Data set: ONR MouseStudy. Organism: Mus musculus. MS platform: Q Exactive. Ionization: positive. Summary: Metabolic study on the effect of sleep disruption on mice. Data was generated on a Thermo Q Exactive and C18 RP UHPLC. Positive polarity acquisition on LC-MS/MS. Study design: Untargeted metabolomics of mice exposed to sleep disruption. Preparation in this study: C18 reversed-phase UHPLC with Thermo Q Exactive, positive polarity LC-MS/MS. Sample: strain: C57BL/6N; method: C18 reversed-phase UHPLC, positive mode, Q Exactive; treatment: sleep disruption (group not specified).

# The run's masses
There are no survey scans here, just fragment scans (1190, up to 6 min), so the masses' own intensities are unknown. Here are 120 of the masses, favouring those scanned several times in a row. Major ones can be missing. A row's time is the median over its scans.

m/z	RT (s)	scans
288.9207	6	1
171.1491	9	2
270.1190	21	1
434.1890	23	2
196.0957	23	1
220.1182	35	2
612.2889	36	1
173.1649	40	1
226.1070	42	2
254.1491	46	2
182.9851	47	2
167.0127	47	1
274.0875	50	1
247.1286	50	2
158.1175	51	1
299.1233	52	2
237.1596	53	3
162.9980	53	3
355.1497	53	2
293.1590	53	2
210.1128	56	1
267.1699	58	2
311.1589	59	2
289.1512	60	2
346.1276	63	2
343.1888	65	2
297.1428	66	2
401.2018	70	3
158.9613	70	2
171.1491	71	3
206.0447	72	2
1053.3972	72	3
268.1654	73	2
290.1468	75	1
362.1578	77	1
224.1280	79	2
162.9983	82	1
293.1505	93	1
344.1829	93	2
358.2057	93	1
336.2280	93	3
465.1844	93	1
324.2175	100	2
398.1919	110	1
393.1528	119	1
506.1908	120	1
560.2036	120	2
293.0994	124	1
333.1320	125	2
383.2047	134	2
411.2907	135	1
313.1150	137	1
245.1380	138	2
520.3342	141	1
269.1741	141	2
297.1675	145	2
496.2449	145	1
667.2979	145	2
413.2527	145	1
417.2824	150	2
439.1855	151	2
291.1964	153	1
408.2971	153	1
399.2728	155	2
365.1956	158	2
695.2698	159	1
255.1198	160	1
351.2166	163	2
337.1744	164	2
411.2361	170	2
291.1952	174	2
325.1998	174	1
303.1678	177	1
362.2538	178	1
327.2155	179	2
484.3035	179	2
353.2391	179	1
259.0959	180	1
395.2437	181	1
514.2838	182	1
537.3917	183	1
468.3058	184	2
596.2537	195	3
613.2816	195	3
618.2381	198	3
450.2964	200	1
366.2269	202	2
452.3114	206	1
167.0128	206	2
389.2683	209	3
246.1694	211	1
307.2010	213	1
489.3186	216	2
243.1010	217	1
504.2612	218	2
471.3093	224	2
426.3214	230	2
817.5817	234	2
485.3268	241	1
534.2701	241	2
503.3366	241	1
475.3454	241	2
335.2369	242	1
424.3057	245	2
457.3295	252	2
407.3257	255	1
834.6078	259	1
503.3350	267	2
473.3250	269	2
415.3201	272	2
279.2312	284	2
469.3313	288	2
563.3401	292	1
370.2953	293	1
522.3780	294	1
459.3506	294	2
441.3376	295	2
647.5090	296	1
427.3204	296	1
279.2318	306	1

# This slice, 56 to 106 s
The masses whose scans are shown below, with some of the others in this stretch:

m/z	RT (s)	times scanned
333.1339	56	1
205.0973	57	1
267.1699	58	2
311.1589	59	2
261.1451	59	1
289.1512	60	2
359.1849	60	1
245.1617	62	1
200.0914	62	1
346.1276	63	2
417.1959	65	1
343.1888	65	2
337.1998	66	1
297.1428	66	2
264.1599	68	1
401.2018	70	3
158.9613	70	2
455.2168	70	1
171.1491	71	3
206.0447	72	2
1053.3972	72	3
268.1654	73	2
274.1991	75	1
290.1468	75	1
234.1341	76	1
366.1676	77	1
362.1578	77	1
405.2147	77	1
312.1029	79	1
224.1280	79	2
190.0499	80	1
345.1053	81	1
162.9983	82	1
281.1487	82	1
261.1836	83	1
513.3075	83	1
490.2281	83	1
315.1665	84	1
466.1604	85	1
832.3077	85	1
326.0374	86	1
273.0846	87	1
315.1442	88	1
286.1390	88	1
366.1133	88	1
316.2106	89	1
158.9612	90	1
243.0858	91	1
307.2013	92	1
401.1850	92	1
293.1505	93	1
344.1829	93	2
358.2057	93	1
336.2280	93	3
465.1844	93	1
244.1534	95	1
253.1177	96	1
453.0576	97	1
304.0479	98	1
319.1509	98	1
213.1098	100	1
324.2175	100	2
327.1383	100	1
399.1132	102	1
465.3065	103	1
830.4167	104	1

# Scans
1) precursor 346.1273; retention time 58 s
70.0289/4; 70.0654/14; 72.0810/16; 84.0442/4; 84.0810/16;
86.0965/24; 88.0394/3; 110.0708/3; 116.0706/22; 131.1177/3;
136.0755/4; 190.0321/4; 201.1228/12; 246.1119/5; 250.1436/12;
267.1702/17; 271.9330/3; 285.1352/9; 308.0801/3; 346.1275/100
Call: Best ion formula, uncertain: C18H20NO6+. A better scan would help confirm this. Confidence 0.80.
Peak formulas, by exact mass:
- 346.1275 = C18H20NO6+ (precursor)
- 285.1352 = C17H19NO3+•
- 246.1119 = C14H16NO3+
- 136.0755 = C8H10NO+
- 116.0706 = C5H10NO2+
- 88.0394 = C3H6NO2+
- 86.0965 = C5H12N+
- 84.0810 = C5H10N+
- 84.0442 = C4H6NO+
- 72.0810 = C4H10N+
- 70.0654 = C4H8N+
- 70.0289 = C3H4NO+

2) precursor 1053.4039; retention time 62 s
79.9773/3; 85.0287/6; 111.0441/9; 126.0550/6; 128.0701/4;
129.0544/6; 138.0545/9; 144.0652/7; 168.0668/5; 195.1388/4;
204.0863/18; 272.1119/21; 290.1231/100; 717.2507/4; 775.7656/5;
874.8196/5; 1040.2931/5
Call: Low-mass fragments fit 144.0652 C6H10NO3+, 85.0287 C4H5O2+. Formula: undetermined. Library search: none.

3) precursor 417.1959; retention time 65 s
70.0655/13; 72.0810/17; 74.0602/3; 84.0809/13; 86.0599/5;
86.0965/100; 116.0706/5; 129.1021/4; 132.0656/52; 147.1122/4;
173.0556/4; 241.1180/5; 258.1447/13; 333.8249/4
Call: Likely formula C17H28N4O8 ([M+H]+, ion C17H29N4O8+). Confidence 0.97.
Peak formulas, by exact mass:
- 258.1447 = C11H20N3O4+
- 241.1180 = C11H17N2O4+
- 173.0556 = C6H9N2O4+
- 147.1122 = C6H15N2O2+
- 132.0656 = C5H10NO3+
- 129.1021 = C6H13N2O+
- 116.0706 = C5H10NO2+
- 86.0965 = C5H12N+
- 86.0599 = C4H8NO+
- 84.0809 = C5H10N+
- 72.0810 = C4H10N+
- 70.0655 = C4H8N+
Structure candidates for C17H28N4O8 [M+H]+, most likely first:
- CCC(C)C(NC(=O)C(CC(=O)O)NC(=O)CN)C(=O)N1CC(O)CC1C(=O)O (in silico): 15%
- CC(C)CC(NC(=O)C(CC(=O)O)NC(=O)CN)C(=O)N1CC(O)CC1C(=O)O (in silico): 4%
- none of these: 81%

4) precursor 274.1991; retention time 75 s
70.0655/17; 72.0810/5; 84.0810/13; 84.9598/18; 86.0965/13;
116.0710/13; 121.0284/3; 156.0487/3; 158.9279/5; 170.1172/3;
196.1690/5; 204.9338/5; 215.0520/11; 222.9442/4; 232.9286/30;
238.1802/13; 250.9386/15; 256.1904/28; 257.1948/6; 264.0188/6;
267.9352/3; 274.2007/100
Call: Likely formula C14H27NO4 ([M+H]+, ion C14H28NO4+). Confidence 0.81.
Peak formulas, by exact mass:
- 274.2007 = C14H28NO4+ (precursor)
- 256.1904 = C14H26NO3+ (loss of H2O)
- 238.1802 = C14H24NO2+ (loss of 2 H2O)
- 196.1690 = C12H22NO+ (loss of C2H6O3)
- 170.1172 = C9H16NO2+
- 121.0284 = C7H5O2+
- 116.0710 = C5H10NO2+
- 86.0965 = C5H12N+
- 84.0810 = C5H10N+
- 72.0810 = C4H10N+
- 70.0655 = C4H8N+

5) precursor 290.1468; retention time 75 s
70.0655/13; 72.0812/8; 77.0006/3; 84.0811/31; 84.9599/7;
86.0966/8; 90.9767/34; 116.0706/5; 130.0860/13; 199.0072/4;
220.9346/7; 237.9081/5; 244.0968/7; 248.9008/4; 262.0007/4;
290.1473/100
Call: Best ion formula, uncertain: C13H21N3NaO3+. Another ion of the same compound would help confirm this. Confidence 0.72.
Peak formulas, by exact mass:
- 290.1473 = C13H21N3NaO3+ (precursor)
- 130.0860 = C6H12NO2+
- 116.0706 = C5H10NO2+
- 86.0966 = C5H12N+
- 84.0811 = C5H10N+
- 77.0006 = C3H2NaO+
- 72.0812 = C4H10N+
- 70.0655 = C4H8N+

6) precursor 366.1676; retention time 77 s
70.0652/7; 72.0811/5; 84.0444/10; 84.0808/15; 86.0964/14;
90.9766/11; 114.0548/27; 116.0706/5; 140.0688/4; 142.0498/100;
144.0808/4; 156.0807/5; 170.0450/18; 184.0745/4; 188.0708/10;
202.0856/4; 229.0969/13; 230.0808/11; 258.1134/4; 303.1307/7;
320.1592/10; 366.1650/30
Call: Best ion formula, uncertain: C17H24N3O6+. A better scan would help confirm this. Confidence 0.74.
Peak formulas, by exact mass:
- 366.1650 = C17H24N3O6+ (precursor)
- 320.1592 = C16H22N3O4+ (loss of CH2O2)
- 230.0808 = C13H12NO3+
- 229.0969 = C13H13N2O2+
- 188.0708 = C11H10NO2+
- 170.0450 = C7H8NO4+
- 156.0807 = C11H10N+
- 142.0498 = C6H8NO3+
- 116.0706 = C5H10NO2+
- 114.0548 = C5H8NO2+
- 86.0964 = C5H12N+
- 84.0808 = C5H10N+
- 84.0444 = C4H6NO+
- 72.0811 = C4H10N+
- 70.0652 = C4H8N+

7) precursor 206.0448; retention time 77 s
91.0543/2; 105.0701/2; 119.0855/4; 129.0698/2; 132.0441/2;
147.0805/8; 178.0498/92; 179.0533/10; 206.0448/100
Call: Likely xanthurenic acid, O=C(O)c1cc(O)c2cccc(O)c2n1 (C10H7NO4, [M+H]+). Confidence 0.89.
Peak formulas, by exact mass:
- 206.0448 = C10H8NO4+ (precursor)
- 178.0498 = C9H8NO3+ (loss of CO)
Structure candidates for C10H7NO4 [M+H]+, most likely first:
- xanthurenic acid, O=C(O)c1cc(O)c2cccc(O)c2n1: 89%
- none of these: 11%

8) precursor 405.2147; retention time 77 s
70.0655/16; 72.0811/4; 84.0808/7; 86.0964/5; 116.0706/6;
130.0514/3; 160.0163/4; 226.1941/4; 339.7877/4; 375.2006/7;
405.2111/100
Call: Low-mass fragments fit 116.0706 C5H10NO2+, 86.0964 C5H12N+, 84.0808 C5H10N+, 72.0811 C4H10N+, 70.0655 C4H8N+. Formula: undetermined. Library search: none.

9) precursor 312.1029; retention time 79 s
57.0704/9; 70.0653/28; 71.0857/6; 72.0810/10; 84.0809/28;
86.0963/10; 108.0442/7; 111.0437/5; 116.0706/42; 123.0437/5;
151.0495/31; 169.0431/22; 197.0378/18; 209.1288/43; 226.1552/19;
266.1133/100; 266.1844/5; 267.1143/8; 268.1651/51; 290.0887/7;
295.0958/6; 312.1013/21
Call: Low-mass fragments fit 116.0706 C5H10NO2+, 86.0963 C5H12N+, 84.0809 C5H10N+, 72.0810 C4H10N+, 71.0857 C5H11+, 70.0653 C4H8N+, 57.0704 C4H9+. Formula: undetermined. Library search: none.

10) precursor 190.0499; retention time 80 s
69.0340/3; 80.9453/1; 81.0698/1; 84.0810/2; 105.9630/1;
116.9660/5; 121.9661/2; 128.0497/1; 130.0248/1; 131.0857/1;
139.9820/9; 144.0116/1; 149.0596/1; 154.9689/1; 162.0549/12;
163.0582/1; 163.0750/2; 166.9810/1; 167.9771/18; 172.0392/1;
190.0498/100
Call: The ion is C10H8NO3+.

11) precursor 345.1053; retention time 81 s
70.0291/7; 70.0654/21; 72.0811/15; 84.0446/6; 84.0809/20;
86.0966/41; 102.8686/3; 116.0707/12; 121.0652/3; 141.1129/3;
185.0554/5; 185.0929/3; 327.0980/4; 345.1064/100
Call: Best ion formula, uncertain: C15H18N2NaO6+. Another ion of the same compound would help confirm this. Confidence 0.76.
Peak formulas, by exact mass:
- 345.1064 = C15H18N2NaO6+ (precursor)
- 185.0554 = C7H9N2O4+
- 121.0652 = C8H9O+
- 116.0707 = C5H10NO2+
- 86.0966 = C5H12N+
- 84.0809 = C5H10N+
- 84.0446 = C4H6NO+
- 72.0811 = C4H10N+
- 70.0654 = C4H8N+
- 70.0291 = C3H4NO+

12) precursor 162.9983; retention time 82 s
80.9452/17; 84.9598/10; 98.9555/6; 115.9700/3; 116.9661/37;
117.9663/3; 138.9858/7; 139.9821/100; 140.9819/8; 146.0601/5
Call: Likely inorganic or metal-containing ion. Confidence 0.80.

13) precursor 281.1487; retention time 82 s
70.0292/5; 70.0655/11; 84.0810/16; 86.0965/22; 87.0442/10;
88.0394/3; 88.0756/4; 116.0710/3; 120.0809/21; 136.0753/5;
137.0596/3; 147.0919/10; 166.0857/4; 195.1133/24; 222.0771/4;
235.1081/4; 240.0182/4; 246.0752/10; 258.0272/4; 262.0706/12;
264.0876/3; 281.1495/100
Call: Likely formula C14H20N2O4 ([M+H]+, ion C14H21N2O4+). A better scan would help confirm this. Confidence 0.73.
Peak formulas, by exact mass:
- 281.1495 = C14H21N2O4+ (precursor)
- 235.1081 = C12H15N2O3+ (loss of C2H6O)
- 222.0771 = C11H12NO4+ (loss of C3H9N)
- 195.1133 = C10H15N2O2+ (loss of C4H6O2)
- 166.0857 = C9H12NO2+
- 147.0919 = C9H11N2+
- 137.0596 = C8H9O2+
- 136.0753 = C8H10NO+
- 120.0809 = C8H10N+
- 116.0710 = C5H10NO2+
- 88.0756 = C4H10NO+
- 88.0394 = C3H6NO2+
- 87.0442 = C4H7O2+
- 86.0965 = C5H12N+
- 84.0810 = C5H10N+
- 70.0655 = C4H8N+
- 70.0292 = C3H4NO+

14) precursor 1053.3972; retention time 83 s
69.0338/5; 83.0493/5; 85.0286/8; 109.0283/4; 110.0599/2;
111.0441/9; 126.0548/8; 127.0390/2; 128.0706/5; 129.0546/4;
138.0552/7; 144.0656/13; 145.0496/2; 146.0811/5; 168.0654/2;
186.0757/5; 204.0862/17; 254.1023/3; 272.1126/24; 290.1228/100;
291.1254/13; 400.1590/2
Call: Low-mass fragments fit 146.0811 C6H12NO3+, 144.0656 C6H10NO3+, 85.0286 C4H5O2+. Formula: undetermined. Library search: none.

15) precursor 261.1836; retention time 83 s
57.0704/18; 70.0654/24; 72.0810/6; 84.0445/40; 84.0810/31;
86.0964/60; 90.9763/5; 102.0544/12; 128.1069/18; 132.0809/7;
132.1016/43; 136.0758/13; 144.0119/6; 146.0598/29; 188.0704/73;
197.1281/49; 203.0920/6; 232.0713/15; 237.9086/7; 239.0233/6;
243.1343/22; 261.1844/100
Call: Low-mass fragments fit 86.0964 C5H12N+, 84.0810 C5H10N+, 72.0810 C4H10N+, 70.0654 C4H8N+, 57.0704 C4H9+. Formula: undetermined. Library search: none.

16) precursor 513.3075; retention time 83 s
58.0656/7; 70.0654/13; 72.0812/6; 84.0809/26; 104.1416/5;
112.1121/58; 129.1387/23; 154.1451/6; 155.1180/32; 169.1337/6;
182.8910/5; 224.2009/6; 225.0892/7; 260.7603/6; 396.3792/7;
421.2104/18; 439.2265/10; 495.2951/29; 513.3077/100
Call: Mass differences fit H2O to 495.2951. Low-mass fragments fit 129.1387 C7H17N2+, 112.1121 C7H14N+, 84.0809 C5H10N+, 72.0812 C4H10N+, 70.0654 C4H8N+, 58.0656 C3H8N+. Formula candidates: C28H41N4O5+, score 0.20; C31H42N2NaO3+, score 0.12. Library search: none.

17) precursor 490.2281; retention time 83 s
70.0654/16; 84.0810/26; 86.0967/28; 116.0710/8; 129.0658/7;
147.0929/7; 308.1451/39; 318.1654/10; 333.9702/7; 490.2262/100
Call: The ion is C22H36NO11+. Confidence 0.95. Class: Prenol lipids. A better scan would help confirm this.
Peak formulas, by exact mass:
- 490.2262 = C22H36NO11+ (precursor)
- 116.0710 = C5H10NO2+
- 86.0967 = C5H12N+
- 84.0810 = C5H10N+
- 70.0654 = C4H8N+
Structure candidates, most likely first:
- C=CC1C(OC2OC(CO)C(O)C(O)C2O)OC=C(C(=O)OC)C1CC(=O)OCC[N+](C)(C)C as [M]+ (in silico): 13%
- C=C(C)CCOC(=O)CC1C(C(=O)OC)=COC(OC2OC(CO)C(O)C(O)C2O)C1=CC as [M+NH4]+: 12%
- none of these: 75%

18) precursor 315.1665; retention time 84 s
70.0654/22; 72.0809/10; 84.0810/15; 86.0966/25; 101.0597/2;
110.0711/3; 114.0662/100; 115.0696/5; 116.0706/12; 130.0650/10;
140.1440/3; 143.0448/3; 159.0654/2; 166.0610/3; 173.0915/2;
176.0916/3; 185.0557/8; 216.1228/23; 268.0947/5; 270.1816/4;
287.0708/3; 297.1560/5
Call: Formula candidates: C13H23N4O5+, score 0.75. Top candidate: [M+H]+ of C13H22N4O5. Assuming C13H23N4O5+: fragment formulas: 297.1560 C13H21N4O4+, 216.1228 C10H18NO4+, 185.0557 C7H9N2O4+, 130.0650 C9H8N+, 114.0662 C4H8N3O+, 86.0966 C5H12N+, 84.0810 C5H10N+, 72.0809 C4H10N+, 70.0654 C4H8N+. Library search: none.

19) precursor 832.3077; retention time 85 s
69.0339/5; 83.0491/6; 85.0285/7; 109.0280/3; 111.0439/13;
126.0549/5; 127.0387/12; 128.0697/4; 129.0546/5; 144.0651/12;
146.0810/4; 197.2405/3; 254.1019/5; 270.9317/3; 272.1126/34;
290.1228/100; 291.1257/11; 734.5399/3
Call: Low-mass fragments fit 144.0651 C6H10NO3+, 85.0285 C4H5O2+, 69.0339 C4H5O+. Formula: undetermined. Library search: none.

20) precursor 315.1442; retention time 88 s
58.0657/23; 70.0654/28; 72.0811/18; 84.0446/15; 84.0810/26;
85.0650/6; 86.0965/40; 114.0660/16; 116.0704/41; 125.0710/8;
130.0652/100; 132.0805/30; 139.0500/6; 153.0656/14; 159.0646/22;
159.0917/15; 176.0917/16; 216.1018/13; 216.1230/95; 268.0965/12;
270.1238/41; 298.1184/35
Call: Likely formula C16H18N4O3 ([M+H]+, ion C16H19N4O3+). Confidence 0.80.
Peak formulas, by exact mass:
- 298.1184 = C16H16N3O3+ (loss of NH3)
- 270.1238 = C15H16N3O2+ (loss of CH3NO)
- 216.1018 = C13H14NO2+ (loss of C3H5N3O)
- 159.0917 = C10H11N2+
- 153.0656 = C7H9N2O2+
- 139.0500 = C6H7N2O2+
- 132.0805 = C9H10N+
- 130.0652 = C9H8N+
- 125.0710 = C6H9N2O+
- 116.0704 = C5H10NO2+
- 114.0660 = C4H8N3O+
- 86.0965 = C5H12N+
- 85.0650 = C5H9O+
- 84.0810 = C5H10N+
- 84.0446 = C4H6NO+
- 72.0811 = C4H10N+
- 70.0654 = C4H8N+
- 58.0657 = C3H8N+

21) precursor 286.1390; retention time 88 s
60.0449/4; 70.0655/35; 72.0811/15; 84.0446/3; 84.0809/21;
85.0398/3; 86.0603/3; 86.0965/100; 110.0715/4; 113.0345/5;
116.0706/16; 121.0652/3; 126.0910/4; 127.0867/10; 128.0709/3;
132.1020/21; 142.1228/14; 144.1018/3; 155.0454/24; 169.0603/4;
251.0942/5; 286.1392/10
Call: The ion is C12H20N3O5+. Confidence 0.92.
Peak formulas, by exact mass:
- 286.1392 = C12H20N3O5+ (precursor)
- 155.0454 = C6H7N2O3+
- 142.1228 = C8H16NO+
- 132.1020 = C6H14NO2+
- 127.0867 = C6H11N2O+
- 116.0706 = C5H10NO2+
- 113.0345 = C4H5N2O2+
- 110.0715 = C5H8N3+
- 86.0965 = C5H12N+
- 84.0809 = C5H10N+
- 72.0811 = C4H10N+
- 70.0655 = C4H8N+
- 60.0449 = C2H6NO+

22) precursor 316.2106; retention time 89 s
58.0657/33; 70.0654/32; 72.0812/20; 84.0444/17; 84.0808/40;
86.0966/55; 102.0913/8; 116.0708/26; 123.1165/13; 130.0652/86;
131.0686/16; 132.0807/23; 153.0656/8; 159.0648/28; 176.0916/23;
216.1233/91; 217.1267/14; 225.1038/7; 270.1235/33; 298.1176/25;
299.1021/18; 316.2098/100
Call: Likely formula C16H29NO5 ([M+H]+, ion C16H30NO5+). A better scan would help confirm this. Confidence 0.73.
Peak formulas, by exact mass:
- 316.2098 = C16H30NO5+ (precursor)
- 216.1233 = C10H18NO4+
- 176.0916 = C7H14NO4+
- 159.0648 = C7H11O4+
- 132.0807 = C9H10N+
- 130.0652 = C9H8N+
- 123.1165 = C9H15+
- 116.0708 = C5H10NO2+
- 102.0913 = C5H12NO+
- 86.0966 = C5H12N+
- 84.0808 = C5H10N+
- 84.0444 = C4H6NO+
- 72.0812 = C4H10N+
- 70.0654 = C4H8N+
- 58.0657 = C3H8N+
Structure candidates for C16H29NO5 [M+H]+, most likely first:
- COC(=O)CCC(=O)OCCN1C(C)(C)CC(O)CC1(C)C: 27%
- C=C(CC(=O)OC)OOCCN1C(C)(C)CC(O)CC1(C)C: 19%
- COC(=O)CCC(=O)OCCN1C(C)(C)CCC(O)C1(C)C: 6%
- none of these: 48%

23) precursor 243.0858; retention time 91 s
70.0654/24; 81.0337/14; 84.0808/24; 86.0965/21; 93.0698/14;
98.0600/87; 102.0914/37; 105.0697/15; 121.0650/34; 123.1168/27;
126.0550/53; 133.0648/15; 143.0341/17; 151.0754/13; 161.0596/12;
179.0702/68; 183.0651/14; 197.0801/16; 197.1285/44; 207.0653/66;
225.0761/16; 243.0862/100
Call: Mass differences fit H2O to 225.0761, 2 H2O to 207.0653, CH2O2 to 197.0801, CH2O2 + H2O to 179.0702. Low-mass fragments fit 105.0697 C8H9+, 93.0698 C7H9+, 84.0808 C5H10N+, 70.0654 C4H8N+. Formula: undetermined. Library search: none.

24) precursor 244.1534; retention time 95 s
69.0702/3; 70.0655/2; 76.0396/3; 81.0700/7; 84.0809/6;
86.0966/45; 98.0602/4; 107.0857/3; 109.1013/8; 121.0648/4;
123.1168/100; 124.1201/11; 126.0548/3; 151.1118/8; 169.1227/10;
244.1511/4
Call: The ion is C12H22NO4+. Confidence 0.99. Class: Carboxylic acids and derivatives.
Peak formulas, by exact mass:
- 169.1227 = C10H17O2+ (loss of C2H5NO2)
- 151.1118 = C10H15O+ (loss of C2H7NO3)
- 123.1168 = C9H15+
- 109.1013 = C8H13+
- 98.0602 = C5H8NO+
- 86.0966 = C5H12N+
- 84.0809 = C5H10N+
- 81.0700 = C6H9+

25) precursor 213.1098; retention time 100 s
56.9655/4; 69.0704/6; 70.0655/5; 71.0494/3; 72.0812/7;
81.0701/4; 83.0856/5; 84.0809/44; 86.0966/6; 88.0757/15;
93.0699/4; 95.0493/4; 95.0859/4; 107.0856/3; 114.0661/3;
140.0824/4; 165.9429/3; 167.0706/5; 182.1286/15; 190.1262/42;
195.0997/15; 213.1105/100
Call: Mass differences fit H2O to 195.0997. Low-mass fragments fit 88.0757 C4H10NO+, 84.0809 C5H10N+, 83.0856 C6H11+, 72.0812 C4H10N+, 71.0494 C4H7O+, 70.0655 C4H8N+, 69.0704 C5H9+. Formula: undetermined. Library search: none.

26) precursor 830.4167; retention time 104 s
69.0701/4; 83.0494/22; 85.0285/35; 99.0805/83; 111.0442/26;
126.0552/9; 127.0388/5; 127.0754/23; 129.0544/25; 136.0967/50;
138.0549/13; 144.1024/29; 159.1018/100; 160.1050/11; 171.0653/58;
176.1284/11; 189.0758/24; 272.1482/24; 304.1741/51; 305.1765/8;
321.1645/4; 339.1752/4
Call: Best ion formula, uncertain: C40H64NO17+. Confidence 0.79.
Peak formulas, by exact mass:
- 321.1645 = C25H21+
- 304.1741 = C14H26NO6+
- 272.1482 = C13H22NO5+
- 189.0758 = C8H13O5+
- 176.1284 = C8H18NO3+
- 171.0653 = C8H11O4+
- 159.1018 = C8H15O3+
- 129.0544 = C6H9O3+
- 127.0754 = C7H11O2+
- 127.0388 = C6H7O3+
- 111.0442 = C6H7O2+
- 99.0805 = C6H11O+
- 85.0285 = C4H5O2+
- 83.0494 = C5H7O+
- 69.0701 = C5H9+

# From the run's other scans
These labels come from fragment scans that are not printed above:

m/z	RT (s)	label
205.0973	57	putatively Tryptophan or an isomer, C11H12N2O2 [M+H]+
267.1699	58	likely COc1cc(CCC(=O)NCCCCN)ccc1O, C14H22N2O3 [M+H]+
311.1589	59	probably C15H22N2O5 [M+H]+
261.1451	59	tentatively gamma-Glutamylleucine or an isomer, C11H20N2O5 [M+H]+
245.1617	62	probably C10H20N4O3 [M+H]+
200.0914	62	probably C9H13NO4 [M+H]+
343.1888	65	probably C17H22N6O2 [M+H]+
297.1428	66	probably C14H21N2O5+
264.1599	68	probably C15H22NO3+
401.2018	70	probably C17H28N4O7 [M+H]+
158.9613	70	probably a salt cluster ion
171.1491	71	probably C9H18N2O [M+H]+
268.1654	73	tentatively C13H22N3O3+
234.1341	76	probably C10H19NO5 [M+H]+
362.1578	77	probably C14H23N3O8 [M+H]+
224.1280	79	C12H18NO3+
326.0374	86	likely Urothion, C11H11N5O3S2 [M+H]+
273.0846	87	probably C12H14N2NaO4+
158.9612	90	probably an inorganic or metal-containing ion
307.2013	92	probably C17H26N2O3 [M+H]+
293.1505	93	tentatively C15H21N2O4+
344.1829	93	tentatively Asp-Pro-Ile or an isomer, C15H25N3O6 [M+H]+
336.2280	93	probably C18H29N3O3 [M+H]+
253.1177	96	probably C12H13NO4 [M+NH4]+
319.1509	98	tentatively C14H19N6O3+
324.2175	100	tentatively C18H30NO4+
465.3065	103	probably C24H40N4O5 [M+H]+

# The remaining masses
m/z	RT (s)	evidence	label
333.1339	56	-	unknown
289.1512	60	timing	probably [M+Na]+ of the molecule that gives 267.1699 (likely COc1cc(CCC(=O)NCCCCN)ccc1O)
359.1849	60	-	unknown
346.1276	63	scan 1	tentatively C18H20NO6+
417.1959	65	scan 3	probably C17H28N4O8 [M+H]+
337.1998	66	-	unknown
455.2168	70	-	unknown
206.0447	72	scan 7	likely xanthurenic acid, C10H7NO4 [M+H]+
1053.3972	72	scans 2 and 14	unknown
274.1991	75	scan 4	probably C14H27NO4 [M+H]+
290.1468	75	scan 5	tentatively C13H21N3NaO3+
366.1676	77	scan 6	tentatively C17H24N3O6+
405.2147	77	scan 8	unknown
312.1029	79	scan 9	unknown
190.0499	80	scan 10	probably C10H8NO3+
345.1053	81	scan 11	tentatively C15H18N2NaO6+
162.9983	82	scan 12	probably an inorganic or metal-containing ion
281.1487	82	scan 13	probably C14H20N2O4 [M+H]+
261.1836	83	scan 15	unknown
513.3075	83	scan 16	unknown
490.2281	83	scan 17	probably C22H36NO11+
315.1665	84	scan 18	unknown
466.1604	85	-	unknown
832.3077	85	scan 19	unknown
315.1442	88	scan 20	probably C16H18N4O3 [M+H]+
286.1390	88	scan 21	C12H20N3O5+
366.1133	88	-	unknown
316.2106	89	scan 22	probably C16H29NO5 [M+H]+
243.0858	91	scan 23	unknown
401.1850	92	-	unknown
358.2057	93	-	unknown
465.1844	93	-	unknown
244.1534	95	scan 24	C12H22NO4+
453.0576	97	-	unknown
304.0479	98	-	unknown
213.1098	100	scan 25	unknown
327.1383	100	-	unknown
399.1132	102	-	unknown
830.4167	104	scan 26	tentatively C40H64NO17+

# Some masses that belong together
- At 58 s, 2 masses probably come from one molecule, likely COc1cc(CCC(=O)NCCCCN)ccc1O (C14H22N2O3): 267.1699 [M+H]+ and 289.1512 [M+Na]+.